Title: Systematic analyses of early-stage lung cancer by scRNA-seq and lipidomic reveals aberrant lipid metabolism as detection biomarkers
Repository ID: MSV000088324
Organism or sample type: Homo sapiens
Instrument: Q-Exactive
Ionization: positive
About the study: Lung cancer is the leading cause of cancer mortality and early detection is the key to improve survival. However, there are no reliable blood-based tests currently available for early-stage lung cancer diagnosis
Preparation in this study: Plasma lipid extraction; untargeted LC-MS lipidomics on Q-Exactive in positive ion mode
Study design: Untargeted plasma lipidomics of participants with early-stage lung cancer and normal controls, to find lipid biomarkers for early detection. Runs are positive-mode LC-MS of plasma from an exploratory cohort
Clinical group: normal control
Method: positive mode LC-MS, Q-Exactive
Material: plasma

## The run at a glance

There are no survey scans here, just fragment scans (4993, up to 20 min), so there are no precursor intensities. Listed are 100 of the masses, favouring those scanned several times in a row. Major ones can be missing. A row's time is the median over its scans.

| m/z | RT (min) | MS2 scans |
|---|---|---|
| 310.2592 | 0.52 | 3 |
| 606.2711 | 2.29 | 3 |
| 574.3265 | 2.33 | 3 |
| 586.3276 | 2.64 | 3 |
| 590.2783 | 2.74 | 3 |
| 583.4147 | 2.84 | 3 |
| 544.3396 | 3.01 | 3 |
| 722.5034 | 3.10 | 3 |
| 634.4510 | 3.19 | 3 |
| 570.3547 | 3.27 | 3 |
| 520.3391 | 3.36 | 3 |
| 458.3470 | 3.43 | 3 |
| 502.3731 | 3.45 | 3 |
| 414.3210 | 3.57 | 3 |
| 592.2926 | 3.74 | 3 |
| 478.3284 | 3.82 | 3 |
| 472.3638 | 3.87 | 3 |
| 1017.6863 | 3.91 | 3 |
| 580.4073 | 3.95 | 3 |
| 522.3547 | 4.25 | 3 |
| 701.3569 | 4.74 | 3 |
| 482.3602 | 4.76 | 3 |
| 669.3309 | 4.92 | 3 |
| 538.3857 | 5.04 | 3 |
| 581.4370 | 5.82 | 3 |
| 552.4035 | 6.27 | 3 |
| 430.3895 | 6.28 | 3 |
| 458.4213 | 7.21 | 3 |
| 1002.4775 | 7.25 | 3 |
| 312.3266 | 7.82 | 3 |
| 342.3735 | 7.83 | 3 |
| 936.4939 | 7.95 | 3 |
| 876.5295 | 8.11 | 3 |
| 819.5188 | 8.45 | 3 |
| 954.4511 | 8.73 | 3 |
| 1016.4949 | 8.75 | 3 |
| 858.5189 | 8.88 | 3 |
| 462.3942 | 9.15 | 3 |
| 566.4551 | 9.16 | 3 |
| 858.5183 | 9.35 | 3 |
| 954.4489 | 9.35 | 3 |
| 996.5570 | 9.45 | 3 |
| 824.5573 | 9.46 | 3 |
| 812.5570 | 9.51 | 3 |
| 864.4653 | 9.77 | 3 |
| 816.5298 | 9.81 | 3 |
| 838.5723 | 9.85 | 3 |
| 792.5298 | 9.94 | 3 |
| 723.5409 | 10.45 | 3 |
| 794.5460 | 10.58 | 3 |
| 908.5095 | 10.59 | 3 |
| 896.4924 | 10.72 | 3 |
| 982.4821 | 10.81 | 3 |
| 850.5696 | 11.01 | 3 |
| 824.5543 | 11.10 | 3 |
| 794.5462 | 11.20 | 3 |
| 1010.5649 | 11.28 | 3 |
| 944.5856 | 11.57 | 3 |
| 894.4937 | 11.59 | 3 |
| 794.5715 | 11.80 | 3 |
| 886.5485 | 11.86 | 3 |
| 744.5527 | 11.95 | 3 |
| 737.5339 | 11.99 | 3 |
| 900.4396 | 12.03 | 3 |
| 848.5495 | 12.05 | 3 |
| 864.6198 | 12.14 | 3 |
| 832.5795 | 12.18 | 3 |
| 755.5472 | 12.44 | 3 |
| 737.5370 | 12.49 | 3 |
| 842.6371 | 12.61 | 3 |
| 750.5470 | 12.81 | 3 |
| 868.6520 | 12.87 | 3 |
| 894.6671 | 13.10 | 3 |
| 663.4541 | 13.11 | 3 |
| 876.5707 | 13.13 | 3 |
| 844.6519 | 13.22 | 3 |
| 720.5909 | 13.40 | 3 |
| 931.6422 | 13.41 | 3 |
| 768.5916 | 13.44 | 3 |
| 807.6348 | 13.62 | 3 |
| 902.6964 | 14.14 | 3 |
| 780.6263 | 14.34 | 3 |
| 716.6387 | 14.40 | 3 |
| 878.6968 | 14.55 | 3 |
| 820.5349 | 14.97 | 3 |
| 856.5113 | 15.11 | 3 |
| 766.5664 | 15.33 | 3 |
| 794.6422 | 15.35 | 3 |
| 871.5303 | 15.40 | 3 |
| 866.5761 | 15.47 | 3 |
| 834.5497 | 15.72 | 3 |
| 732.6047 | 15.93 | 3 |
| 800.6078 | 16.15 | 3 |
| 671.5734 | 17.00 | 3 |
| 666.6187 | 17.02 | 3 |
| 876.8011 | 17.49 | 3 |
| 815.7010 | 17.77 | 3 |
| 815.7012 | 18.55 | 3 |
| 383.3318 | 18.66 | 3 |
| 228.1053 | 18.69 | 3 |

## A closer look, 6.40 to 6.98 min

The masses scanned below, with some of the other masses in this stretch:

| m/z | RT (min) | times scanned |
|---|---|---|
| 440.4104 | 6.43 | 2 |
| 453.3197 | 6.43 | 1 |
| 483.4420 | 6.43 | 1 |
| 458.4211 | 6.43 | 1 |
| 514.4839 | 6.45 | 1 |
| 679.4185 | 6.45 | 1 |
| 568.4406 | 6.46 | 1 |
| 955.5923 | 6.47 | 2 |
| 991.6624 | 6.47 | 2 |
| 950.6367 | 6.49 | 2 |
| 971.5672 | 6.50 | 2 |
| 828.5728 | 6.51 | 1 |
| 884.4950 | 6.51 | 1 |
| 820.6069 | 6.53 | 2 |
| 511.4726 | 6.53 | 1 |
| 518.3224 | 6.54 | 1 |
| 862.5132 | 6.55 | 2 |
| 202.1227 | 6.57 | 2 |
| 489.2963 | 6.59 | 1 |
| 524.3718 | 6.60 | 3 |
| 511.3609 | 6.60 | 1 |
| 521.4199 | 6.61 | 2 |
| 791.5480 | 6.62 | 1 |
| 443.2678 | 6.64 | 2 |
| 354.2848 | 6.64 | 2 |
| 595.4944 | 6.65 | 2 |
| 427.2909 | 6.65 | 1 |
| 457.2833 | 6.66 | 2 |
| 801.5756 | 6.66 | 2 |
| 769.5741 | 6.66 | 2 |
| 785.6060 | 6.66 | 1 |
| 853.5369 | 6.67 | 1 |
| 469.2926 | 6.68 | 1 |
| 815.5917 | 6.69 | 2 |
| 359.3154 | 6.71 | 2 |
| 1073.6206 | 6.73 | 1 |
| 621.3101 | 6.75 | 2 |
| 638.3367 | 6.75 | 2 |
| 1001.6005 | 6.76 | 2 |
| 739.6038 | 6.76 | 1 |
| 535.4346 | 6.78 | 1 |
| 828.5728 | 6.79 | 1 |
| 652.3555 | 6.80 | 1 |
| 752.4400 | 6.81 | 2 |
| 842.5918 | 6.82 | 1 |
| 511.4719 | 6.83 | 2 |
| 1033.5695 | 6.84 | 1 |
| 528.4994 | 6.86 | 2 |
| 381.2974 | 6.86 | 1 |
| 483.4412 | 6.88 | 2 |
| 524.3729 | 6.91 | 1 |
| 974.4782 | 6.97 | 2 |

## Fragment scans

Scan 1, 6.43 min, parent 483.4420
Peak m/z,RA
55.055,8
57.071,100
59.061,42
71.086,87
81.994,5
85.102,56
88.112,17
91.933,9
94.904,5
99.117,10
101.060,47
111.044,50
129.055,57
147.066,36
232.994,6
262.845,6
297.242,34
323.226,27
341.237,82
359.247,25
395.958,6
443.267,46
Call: Ion C30H59O4+, likely [M+H]+ of C30H58O4; structure open. (p = 0.98). Likely class: Fatty Acyls.
Peak assignments:
- 297.242 C18H33O3+ (loss of C12H26O)
- 147.066 C6H11O4+
- 129.055 C6H9O3+
- 111.044 C6H7O2+
- 101.060 C5H9O2+
- 99.117 C7H15+
- 85.102 C6H13+
- 71.086 C5H11+
- 57.071 C4H9+
- 55.055 C4H7+
Candidates for C30H58O4 [M+H]+, with the chance of each:
- bis(10-methylundecyl) hexanedioate, CC(C)CCCCCCCCCOC(=O)CCCCC(=O)OCCCCCCCCCC(C)C (0.17)
- didodecyl hexanedioate, CCCCCCCCCCCCOC(=O)CCCCC(=O)OCCCCCCCCCCCC (0.15)
- bis(2-ethyldecyl) hexanedioate, CCCCCCCCC(CC)COC(=O)CCCCC(=O)OCC(CC)CCCCCCCC (0.05)
- bis(2-butyloctyl) hexanedioate, CCCCCCC(CCCC)COC(=O)CCCCC(=O)OCC(CCCC)CCCCCC (0.04)
- not listed (0.59)

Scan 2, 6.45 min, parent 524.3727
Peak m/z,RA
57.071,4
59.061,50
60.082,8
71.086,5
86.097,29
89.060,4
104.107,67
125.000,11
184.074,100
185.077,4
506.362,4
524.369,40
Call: Fragments are those of a lysophosphatidylcholine. Mass fits LPC 18:0, C26H54NO7P, as [M+H]+. The spectrum gives chain length, not branching or attachment site.
Peak assignments:
- 524.369 C26H55NO7P+ (precursor)
- 506.362 C26H53NO6P+ (loss of H2O)
- 125.000 C2H6O4P+
- 104.107 C5H14NO+
- 86.097 C5H12N+
- 71.086 C5H11+
- 60.082 C3H10N+
- 57.071 C4H9+

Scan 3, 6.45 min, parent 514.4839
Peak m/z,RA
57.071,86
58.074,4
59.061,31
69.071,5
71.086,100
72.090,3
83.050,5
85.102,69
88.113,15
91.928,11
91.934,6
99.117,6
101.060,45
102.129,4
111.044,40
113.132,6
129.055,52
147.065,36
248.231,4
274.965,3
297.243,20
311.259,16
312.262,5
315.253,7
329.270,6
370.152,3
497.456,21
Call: Ion formula C31H64NO4+; adduct and structure open. (p = 1.00).
Peak assignments:
- 497.456 C31H61O4+ (loss of NH3)
- 329.270 C19H37O4+ (loss of C12H27N)
- 315.253 C18H35O4+ (loss of C13H29N)
- 147.065 C6H11O4+
- 129.055 C6H9O3+
- 113.132 C8H17+
- 111.044 C6H7O2+
- 101.060 C5H9O2+
- 99.117 C7H15+
- 85.102 C6H13+
- 83.050 C5H7O+
- 71.086 C5H11+
- 69.071 C5H9+
- 57.071 C4H9+

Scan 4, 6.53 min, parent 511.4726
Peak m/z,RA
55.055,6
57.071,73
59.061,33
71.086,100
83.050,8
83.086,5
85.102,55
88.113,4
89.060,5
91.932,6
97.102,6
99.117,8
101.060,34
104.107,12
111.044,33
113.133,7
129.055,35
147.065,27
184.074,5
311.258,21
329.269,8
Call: Ion formula C32H63O4+; adduct and structure open. (p = 0.99).
Peak assignments:
- 329.269 C19H37O4+ (loss of C13H26)
- 311.258 C19H35O3+
- 147.065 C6H11O4+
- 129.055 C6H9O3+
- 113.133 C8H17+
- 111.044 C6H7O2+
- 101.060 C5H9O2+
- 99.117 C7H15+
- 97.102 C7H13+
- 85.102 C6H13+
- 83.086 C6H11+
- 83.050 C5H7O+
- 71.086 C5H11+
- 57.071 C4H9+
- 55.055 C4H7+

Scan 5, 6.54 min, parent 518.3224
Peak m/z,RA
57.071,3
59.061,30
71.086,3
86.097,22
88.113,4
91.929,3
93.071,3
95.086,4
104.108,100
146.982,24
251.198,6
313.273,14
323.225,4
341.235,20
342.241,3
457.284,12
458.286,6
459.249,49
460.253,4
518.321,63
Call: Tentatively the lipid LPC 16:0 (C24H50NO7P, [M+Na]+). (p = 0.69).
Peak assignments:
- 518.321 C24H50NNaO7P+ (precursor)
- 459.249 C21H41NaO7P+ (loss of C3H9N)
- 313.273 C19H37O3+
- 251.198 C14H28NaO2+
- 146.982 C2H5NaO4P+
- 104.108 C5H14NO+
- 95.086 C7H11+
- 86.097 C5H12N+

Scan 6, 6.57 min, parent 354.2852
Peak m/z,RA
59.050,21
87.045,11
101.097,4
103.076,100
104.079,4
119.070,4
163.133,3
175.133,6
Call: Ion C17H40NO6+, likely [M+NH4]+ of C17H36O6; structure open. (p = 0.95).
Peak assignments:
- 175.133 C9H19O3+
- 103.076 C5H11O2+
- 87.045 C4H7O2+
- 59.050 C3H7O+
Candidates for C17H36O6 [M+NH4]+, with the chance of each:
- CCCCOCCOCCOCOCCOCCOCCCC (0.42)
- not listed (0.58)

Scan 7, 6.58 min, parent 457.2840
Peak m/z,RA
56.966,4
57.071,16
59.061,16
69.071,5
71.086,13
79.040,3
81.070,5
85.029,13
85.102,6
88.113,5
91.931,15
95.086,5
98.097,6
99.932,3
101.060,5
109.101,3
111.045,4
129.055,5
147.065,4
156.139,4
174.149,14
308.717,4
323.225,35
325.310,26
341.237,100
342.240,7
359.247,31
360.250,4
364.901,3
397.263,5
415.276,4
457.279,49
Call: Low-mass fragments fit 98.097 C6H12N+, 85.102 C6H13+, 85.029 C4H5O2+, 81.070 C6H9+, 71.086 C5H11+, 59.061 C2H7N2+, 57.071 C4H9+. No formula scored well. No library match.

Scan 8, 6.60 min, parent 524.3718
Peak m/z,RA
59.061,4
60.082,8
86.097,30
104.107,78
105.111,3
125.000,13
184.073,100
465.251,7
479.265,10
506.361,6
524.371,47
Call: Fragments are those of a lysophosphatidylcholine. Mass fits LPC 18:0, C26H54NO7P, as [M+H]+.
Peak assignments:
- 524.371 C26H55NO7P+ (precursor)
- 506.361 C26H53NO6P+ (loss of H2O)
- 125.000 C2H6O4P+
- 104.107 C5H14NO+
- 86.097 C5H12N+
- 60.082 C3H10N+

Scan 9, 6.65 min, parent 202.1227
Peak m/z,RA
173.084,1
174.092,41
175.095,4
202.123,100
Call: Ion formula C13H16NO+; adduct and structure open. (p = 1.00).
Peak assignments:
- 202.123 C13H16NO+ (precursor)
- 174.092 C11H12NO+ (loss of C2H4)

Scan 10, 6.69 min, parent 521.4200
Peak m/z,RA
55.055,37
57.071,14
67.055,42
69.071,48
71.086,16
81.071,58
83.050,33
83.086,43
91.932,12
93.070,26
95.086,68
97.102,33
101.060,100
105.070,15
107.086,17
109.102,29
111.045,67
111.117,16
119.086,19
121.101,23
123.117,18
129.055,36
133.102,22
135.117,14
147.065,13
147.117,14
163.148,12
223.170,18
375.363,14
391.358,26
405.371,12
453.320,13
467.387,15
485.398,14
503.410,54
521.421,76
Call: Level 4: C32H57O5+.
Peak assignments:
- 521.421 C32H57O5+ (precursor)
- 503.410 C32H55O4+ (loss of H2O)
- 485.398 C32H53O3+ (loss of 2 H2O)
- 391.358 C26H47O2+ (loss of C6H10O3)
- 375.363 C26H47O+ (loss of C6H10O4)
- 223.170 C14H23O2+
- 163.148 C12H19+
- 147.117 C11H15+
- 147.065 C6H11O4+
- 135.117 C10H15+
- 133.102 C10H13+
- 129.055 C6H9O3+
- 123.117 C9H15+
- 121.101 C9H13+
- 119.086 C9H11+
- 111.117 C8H15+
- 111.045 C6H7O2+
- 109.102 C8H13+
- 107.086 C8H11+
- 105.070 C8H9+
- 101.060 C5H9O2+
- 97.102 C7H13+
- 95.086 C7H11+
- 93.070 C7H9+
- 83.086 C6H11+
- 83.050 C5H7O+
- 81.071 C6H9+
- 71.086 C5H11+
- 69.071 C5H9+
- 67.055 C5H7+
- 57.071 C4H9+
- 55.055 C4H7+

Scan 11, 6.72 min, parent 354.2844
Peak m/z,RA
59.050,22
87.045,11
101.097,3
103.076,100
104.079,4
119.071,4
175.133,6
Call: Ion C17H40NO6+, likely [M+NH4]+ of C17H36O6; structure open. (p = 0.95). Likely class: Organooxygen compounds.
Peak assignments:
- 175.133 C9H19O3+
- 103.076 C5H11O2+
- 87.045 C4H7O2+
- 59.050 C3H7O+
Candidates for C17H36O6 [M+NH4]+, with the chance of each:
- CCCCOCCOCCOCOCCOCCOCCCC (0.42)
- not listed (0.58)

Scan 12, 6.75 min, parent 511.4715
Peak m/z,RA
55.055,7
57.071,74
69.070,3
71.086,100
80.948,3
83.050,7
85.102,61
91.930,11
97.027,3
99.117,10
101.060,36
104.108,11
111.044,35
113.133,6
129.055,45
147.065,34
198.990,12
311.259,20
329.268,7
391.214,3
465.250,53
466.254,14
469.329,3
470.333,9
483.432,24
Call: Ion formula C32H63O4+; adduct and structure open. (p = 0.99).
Peak assignments:
- 329.268 C19H37O4+ (loss of C13H26)
- 311.259 C19H35O3+
- 147.065 C6H11O4+
- 129.055 C6H9O3+
- 113.133 C8H17+
- 111.044 C6H7O2+
- 101.060 C5H9O2+
- 99.117 C7H15+
- 85.102 C6H13+
- 83.050 C5H7O+
- 71.086 C5H11+
- 57.071 C4H9+
- 55.055 C4H7+

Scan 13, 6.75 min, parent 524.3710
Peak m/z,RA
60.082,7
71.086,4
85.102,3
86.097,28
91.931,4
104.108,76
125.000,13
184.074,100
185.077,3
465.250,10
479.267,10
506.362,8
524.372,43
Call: LPC 18:0, C26H54NO7P, [M+H]+; lysophosphatidylcholine by its class-specific fragments.
Peak assignments:
- 524.372 C26H55NO7P+ (precursor)
- 506.362 C26H53NO6P+ (loss of H2O)
- 125.000 C2H6O4P+
- 104.108 C5H14NO+
- 86.097 C5H12N+
- 71.086 C5H11+
- 60.082 C3H10N+

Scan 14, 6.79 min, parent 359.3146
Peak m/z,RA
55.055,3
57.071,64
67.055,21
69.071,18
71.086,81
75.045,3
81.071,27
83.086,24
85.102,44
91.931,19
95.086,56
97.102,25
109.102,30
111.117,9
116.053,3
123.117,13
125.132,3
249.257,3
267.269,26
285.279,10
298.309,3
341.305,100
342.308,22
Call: Lipid MG 18:0 (C21H42O4, [M+H]+), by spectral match.
Peak assignments:
- 341.305 C21H41O3+ (loss of H2O)
- 285.279 C18H37O2+ (loss of C3H6O2)
- 267.269 C18H35O+ (loss of C3H8O3)
- 249.257 C18H33+
- 125.132 C9H17+
- 123.117 C9H15+
- 111.117 C8H15+
- 109.102 C8H13+
- 97.102 C7H13+
- 95.086 C7H11+
- 85.102 C6H13+
- 83.086 C6H11+
- 81.071 C6H9+
- 75.045 C3H7O2+
- 71.086 C5H11+
- 69.071 C5H9+
- 67.055 C5H7+
- 57.071 C4H9+
- 55.055 C4H7+

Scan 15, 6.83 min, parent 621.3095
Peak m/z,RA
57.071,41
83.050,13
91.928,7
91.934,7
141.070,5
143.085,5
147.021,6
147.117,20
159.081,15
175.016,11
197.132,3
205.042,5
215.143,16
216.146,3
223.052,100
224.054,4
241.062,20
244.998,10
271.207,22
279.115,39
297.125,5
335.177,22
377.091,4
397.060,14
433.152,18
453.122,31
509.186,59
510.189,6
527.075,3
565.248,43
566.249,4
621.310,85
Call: Ion formula C33H51O7P2+; adduct and structure open. (p = 0.98).
Peak assignments:
- 621.310 C33H51O7P2+ (precursor)
- 565.248 C29H43O7P2+ (loss of C4H8)
- 509.186 C25H35O7P2+ (loss of C8H16)
- 453.122 C21H27O7P2+ (loss of C12H24)
- 397.060 C17H19O7P2+
- 297.125 C15H22O4P+
- 271.207 C19H27O+
- 244.998 C5H11O7P2+
- 241.062 C11H14O4P+
- 215.143 C15H19O+
- 175.016 C6H8O4P+
- 159.081 C11H11O+
- 147.117 C11H15+
- 147.021 C5H8O3P+
- 143.085 C11H11+
- 141.070 C11H9+
- 83.050 C5H7O+
- 57.071 C4H9+

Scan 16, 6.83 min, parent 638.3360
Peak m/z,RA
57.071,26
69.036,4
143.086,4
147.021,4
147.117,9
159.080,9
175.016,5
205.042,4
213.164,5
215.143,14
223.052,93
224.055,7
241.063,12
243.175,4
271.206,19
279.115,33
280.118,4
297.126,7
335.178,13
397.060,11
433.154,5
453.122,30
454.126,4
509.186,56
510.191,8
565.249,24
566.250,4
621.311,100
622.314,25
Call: Tentatively CC(C)(C)c1ccc(OP2OCC3(CO2)COP(=O)(Oc2ccc(C(C)(C)C)cc2C(C)(C)C)OC3)c(C(C)(C)C)c1 (C33H50O7P2, [M+NH4]+). (p = 0.55).
Peak assignments:
- 621.311 C33H51O7P2+ (loss of NH3)
- 565.249 C29H43O7P2+ (loss of C4H11N)
- 509.186 C25H35O7P2+ (loss of C8H19N)
- 453.122 C21H27O7P2+ (loss of C12H27N)
- 433.154 C19H31O7P2+
- 397.060 C17H19O7P2+
- 297.126 C15H22O4P+
- 271.206 C19H27O+
- 243.175 C17H23O+
- 241.063 C11H14O4P+
- 215.143 C15H19O+
- 213.164 C16H21+
- 175.016 C6H8O4P+
- 159.080 C11H11O+
- 147.117 C11H15+
- 143.086 C11H11+
- 57.071 C4H9+
Candidates for C33H50O7P2 [M+NH4]+, with the chance of each:
- CC(C)(C)c1ccc(OP2OCC3(CO2)COP(=O)(Oc2ccc(C(C)(C)C)cc2C(C)(C)C)OC3)c(C(C)(C)C)c1 (0.55)
- not listed (0.45)

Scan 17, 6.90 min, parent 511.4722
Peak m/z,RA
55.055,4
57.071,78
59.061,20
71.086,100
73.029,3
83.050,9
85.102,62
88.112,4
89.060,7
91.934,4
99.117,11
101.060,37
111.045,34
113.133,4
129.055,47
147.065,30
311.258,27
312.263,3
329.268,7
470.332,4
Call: Ion formula C32H63O4+; adduct and structure open. (p = 0.99).
Peak assignments:
- 329.268 C19H37O4+ (loss of C13H26)
- 311.258 C19H35O3+
- 147.065 C6H11O4+
- 129.055 C6H9O3+
- 113.133 C8H17+
- 111.045 C6H7O2+
- 101.060 C5H9O2+
- 99.117 C7H15+
- 85.102 C6H13+
- 83.050 C5H7O+
- 71.086 C5H11+
- 57.071 C4H9+
- 55.055 C4H7+

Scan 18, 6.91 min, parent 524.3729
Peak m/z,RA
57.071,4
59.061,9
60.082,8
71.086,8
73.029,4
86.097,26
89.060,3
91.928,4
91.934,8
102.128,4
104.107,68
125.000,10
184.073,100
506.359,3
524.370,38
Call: lysophosphatidylcholine; LPC 18:0; C26H54NO7P; [M+H]+. The spectrum gives chain length, not branching or attachment site.
Peak assignments:
- 524.370 C26H55NO7P+ (precursor)
- 125.000 C2H6O4P+
- 104.107 C5H14NO+
- 86.097 C5H12N+
- 71.086 C5H11+
- 60.082 C3H10N+

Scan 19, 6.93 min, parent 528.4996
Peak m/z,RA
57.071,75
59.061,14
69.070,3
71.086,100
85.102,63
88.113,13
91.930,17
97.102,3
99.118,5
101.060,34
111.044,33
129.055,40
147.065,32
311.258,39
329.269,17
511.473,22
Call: Ion formula C32H66NO4+; adduct and structure open. (p = 0.95). Likely class: Fatty Acyls.
Peak assignments:
- 511.473 C32H63O4+ (loss of NH3)
- 329.269 C19H37O4+ (loss of C13H29N)
- 147.065 C6H11O4+
- 129.055 C6H9O3+
- 111.044 C6H7O2+
- 101.060 C5H9O2+
- 99.118 C7H15+
- 85.102 C6H13+
- 71.086 C5H11+
- 57.071 C4H9+

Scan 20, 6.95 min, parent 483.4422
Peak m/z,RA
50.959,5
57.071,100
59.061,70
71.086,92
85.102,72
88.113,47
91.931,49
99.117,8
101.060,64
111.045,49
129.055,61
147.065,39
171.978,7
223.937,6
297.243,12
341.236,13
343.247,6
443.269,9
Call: Ion C30H59O4+, likely [M+H]+ of C30H58O4; structure open. (p = 0.96).
Peak assignments:
- 297.243 C18H33O3+ (loss of C12H26O)
- 147.065 C6H11O4+
- 129.055 C6H9O3+
- 111.045 C6H7O2+
- 101.060 C5H9O2+
- 99.117 C7H15+
- 85.102 C6H13+
- 71.086 C5H11+
- 57.071 C4H9+
Candidates for C30H58O4 [M+H]+, with the chance of each:
- bis(10-methylundecyl) hexanedioate, CC(C)CCCCCCCCCOC(=O)CCCCC(=O)OCCCCCCCCCC(C)C (0.17)
- didodecyl hexanedioate, CCCCCCCCCCCCOC(=O)CCCCC(=O)OCCCCCCCCCCCC (0.15)
- bis(2-ethyldecyl) hexanedioate, CCCCCCCCC(CC)COC(=O)CCCCC(=O)OCC(CC)CCCCCCCC (0.05)
- bis(2-butyloctyl) hexanedioate, CCCCCCC(CCCC)COC(=O)CCCCC(=O)OCC(CCCC)CCCCCC (0.04)
- not listed (0.59)

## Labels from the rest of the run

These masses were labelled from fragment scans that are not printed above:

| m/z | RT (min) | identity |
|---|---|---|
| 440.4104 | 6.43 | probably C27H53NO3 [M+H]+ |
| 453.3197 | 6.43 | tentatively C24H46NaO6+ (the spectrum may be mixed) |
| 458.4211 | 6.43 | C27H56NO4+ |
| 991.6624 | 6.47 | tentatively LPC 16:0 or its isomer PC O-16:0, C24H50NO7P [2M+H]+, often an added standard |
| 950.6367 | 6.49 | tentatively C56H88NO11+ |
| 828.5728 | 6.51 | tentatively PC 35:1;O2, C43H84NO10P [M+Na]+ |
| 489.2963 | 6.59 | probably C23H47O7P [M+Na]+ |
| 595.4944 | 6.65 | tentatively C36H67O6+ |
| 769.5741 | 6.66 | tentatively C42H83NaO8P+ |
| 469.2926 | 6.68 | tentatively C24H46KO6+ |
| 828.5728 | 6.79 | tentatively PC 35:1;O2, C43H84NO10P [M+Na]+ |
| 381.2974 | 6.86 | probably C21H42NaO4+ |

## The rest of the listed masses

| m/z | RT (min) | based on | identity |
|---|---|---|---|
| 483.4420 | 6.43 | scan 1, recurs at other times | probably C30H58O4 [M+H]+ (perhaps background, or a peak's tail) |
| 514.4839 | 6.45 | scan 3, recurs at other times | C31H64NO4+ (perhaps background, or a peak's tail) |
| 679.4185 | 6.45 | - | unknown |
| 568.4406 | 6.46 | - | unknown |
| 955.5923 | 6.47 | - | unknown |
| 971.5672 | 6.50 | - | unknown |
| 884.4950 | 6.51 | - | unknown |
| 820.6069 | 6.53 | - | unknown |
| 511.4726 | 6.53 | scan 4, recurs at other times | C32H63O4+ (perhaps background, or a peak's tail) |
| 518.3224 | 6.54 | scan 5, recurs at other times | tentatively LPC 16:0, C24H50NO7P [M+Na]+ (perhaps background, or a peak's tail) |
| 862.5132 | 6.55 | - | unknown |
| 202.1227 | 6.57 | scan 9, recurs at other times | C13H16NO+ (perhaps background, or a peak's tail) |
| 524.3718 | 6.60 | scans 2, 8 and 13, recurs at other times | LPC 18:0, C26H54NO7P [M+H]+ (perhaps background, or a peak's tail) |
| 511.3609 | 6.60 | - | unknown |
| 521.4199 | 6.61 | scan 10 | C32H57O5+ |
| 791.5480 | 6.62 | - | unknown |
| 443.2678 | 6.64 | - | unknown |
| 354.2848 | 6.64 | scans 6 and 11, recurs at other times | probably C17H36O6 [M+NH4]+ (perhaps background, or a peak's tail) |
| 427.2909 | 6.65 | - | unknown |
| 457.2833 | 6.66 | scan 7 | unknown |
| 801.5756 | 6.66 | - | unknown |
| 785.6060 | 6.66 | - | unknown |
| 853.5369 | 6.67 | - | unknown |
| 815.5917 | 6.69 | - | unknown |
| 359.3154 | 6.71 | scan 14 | putatively MG 18:0, C21H42O4 [M+H]+ |
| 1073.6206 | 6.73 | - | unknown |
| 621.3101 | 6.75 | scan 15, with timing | probably [M+H]+ of the molecule that gives 638.3367 (C33H50O7P2), usually a lab contaminant |
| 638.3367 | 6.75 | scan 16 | tentatively CC(C)(C)c1ccc(OP2OCC3(CO2)COP(=O)(Oc2ccc(C(C)(C)C)cc2C(C)(C)C)OC3)c(C(C)(C)C)c1, C33H50O7P2 [M+NH4]+, usually a lab contaminant |
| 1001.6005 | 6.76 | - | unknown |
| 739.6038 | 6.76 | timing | probably [2M+Na]+ of the molecule that gives 359.3154 (putatively MG 18:0) |
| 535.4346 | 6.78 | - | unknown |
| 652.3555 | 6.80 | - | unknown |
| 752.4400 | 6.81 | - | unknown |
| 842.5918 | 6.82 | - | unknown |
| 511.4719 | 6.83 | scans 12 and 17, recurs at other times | C32H63O4+ (perhaps background, or a peak's tail) |
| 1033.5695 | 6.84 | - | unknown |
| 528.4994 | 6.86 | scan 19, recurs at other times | C32H66NO4+ (perhaps background, or a peak's tail) |
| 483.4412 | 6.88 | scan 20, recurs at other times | probably C30H58O4 [M+H]+ (perhaps background, or a peak's tail) |
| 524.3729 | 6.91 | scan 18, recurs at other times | LPC 18:0, C26H54NO7P [M+H]+ (perhaps background, or a peak's tail) |
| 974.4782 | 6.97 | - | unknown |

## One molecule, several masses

- At 6.71 min, 2 masses probably come from one molecule, putatively MG 18:0 (C21H42O4): 359.3154 [M+H]+ and 739.6038 [2M+Na]+.
- At 6.75 min, 2 masses probably come from one molecule, tentatively CC(C)(C)c1ccc(OP2OCC3(CO2)COP(=O)(Oc2ccc(C(C)(C)C)cc2C(C)(C)C)OC3)c(C(C)(C)C)c1 (C33H50O7P2), usually a lab contaminant: 638.3367 [M+NH4]+ and 621.3101 [M+H]+.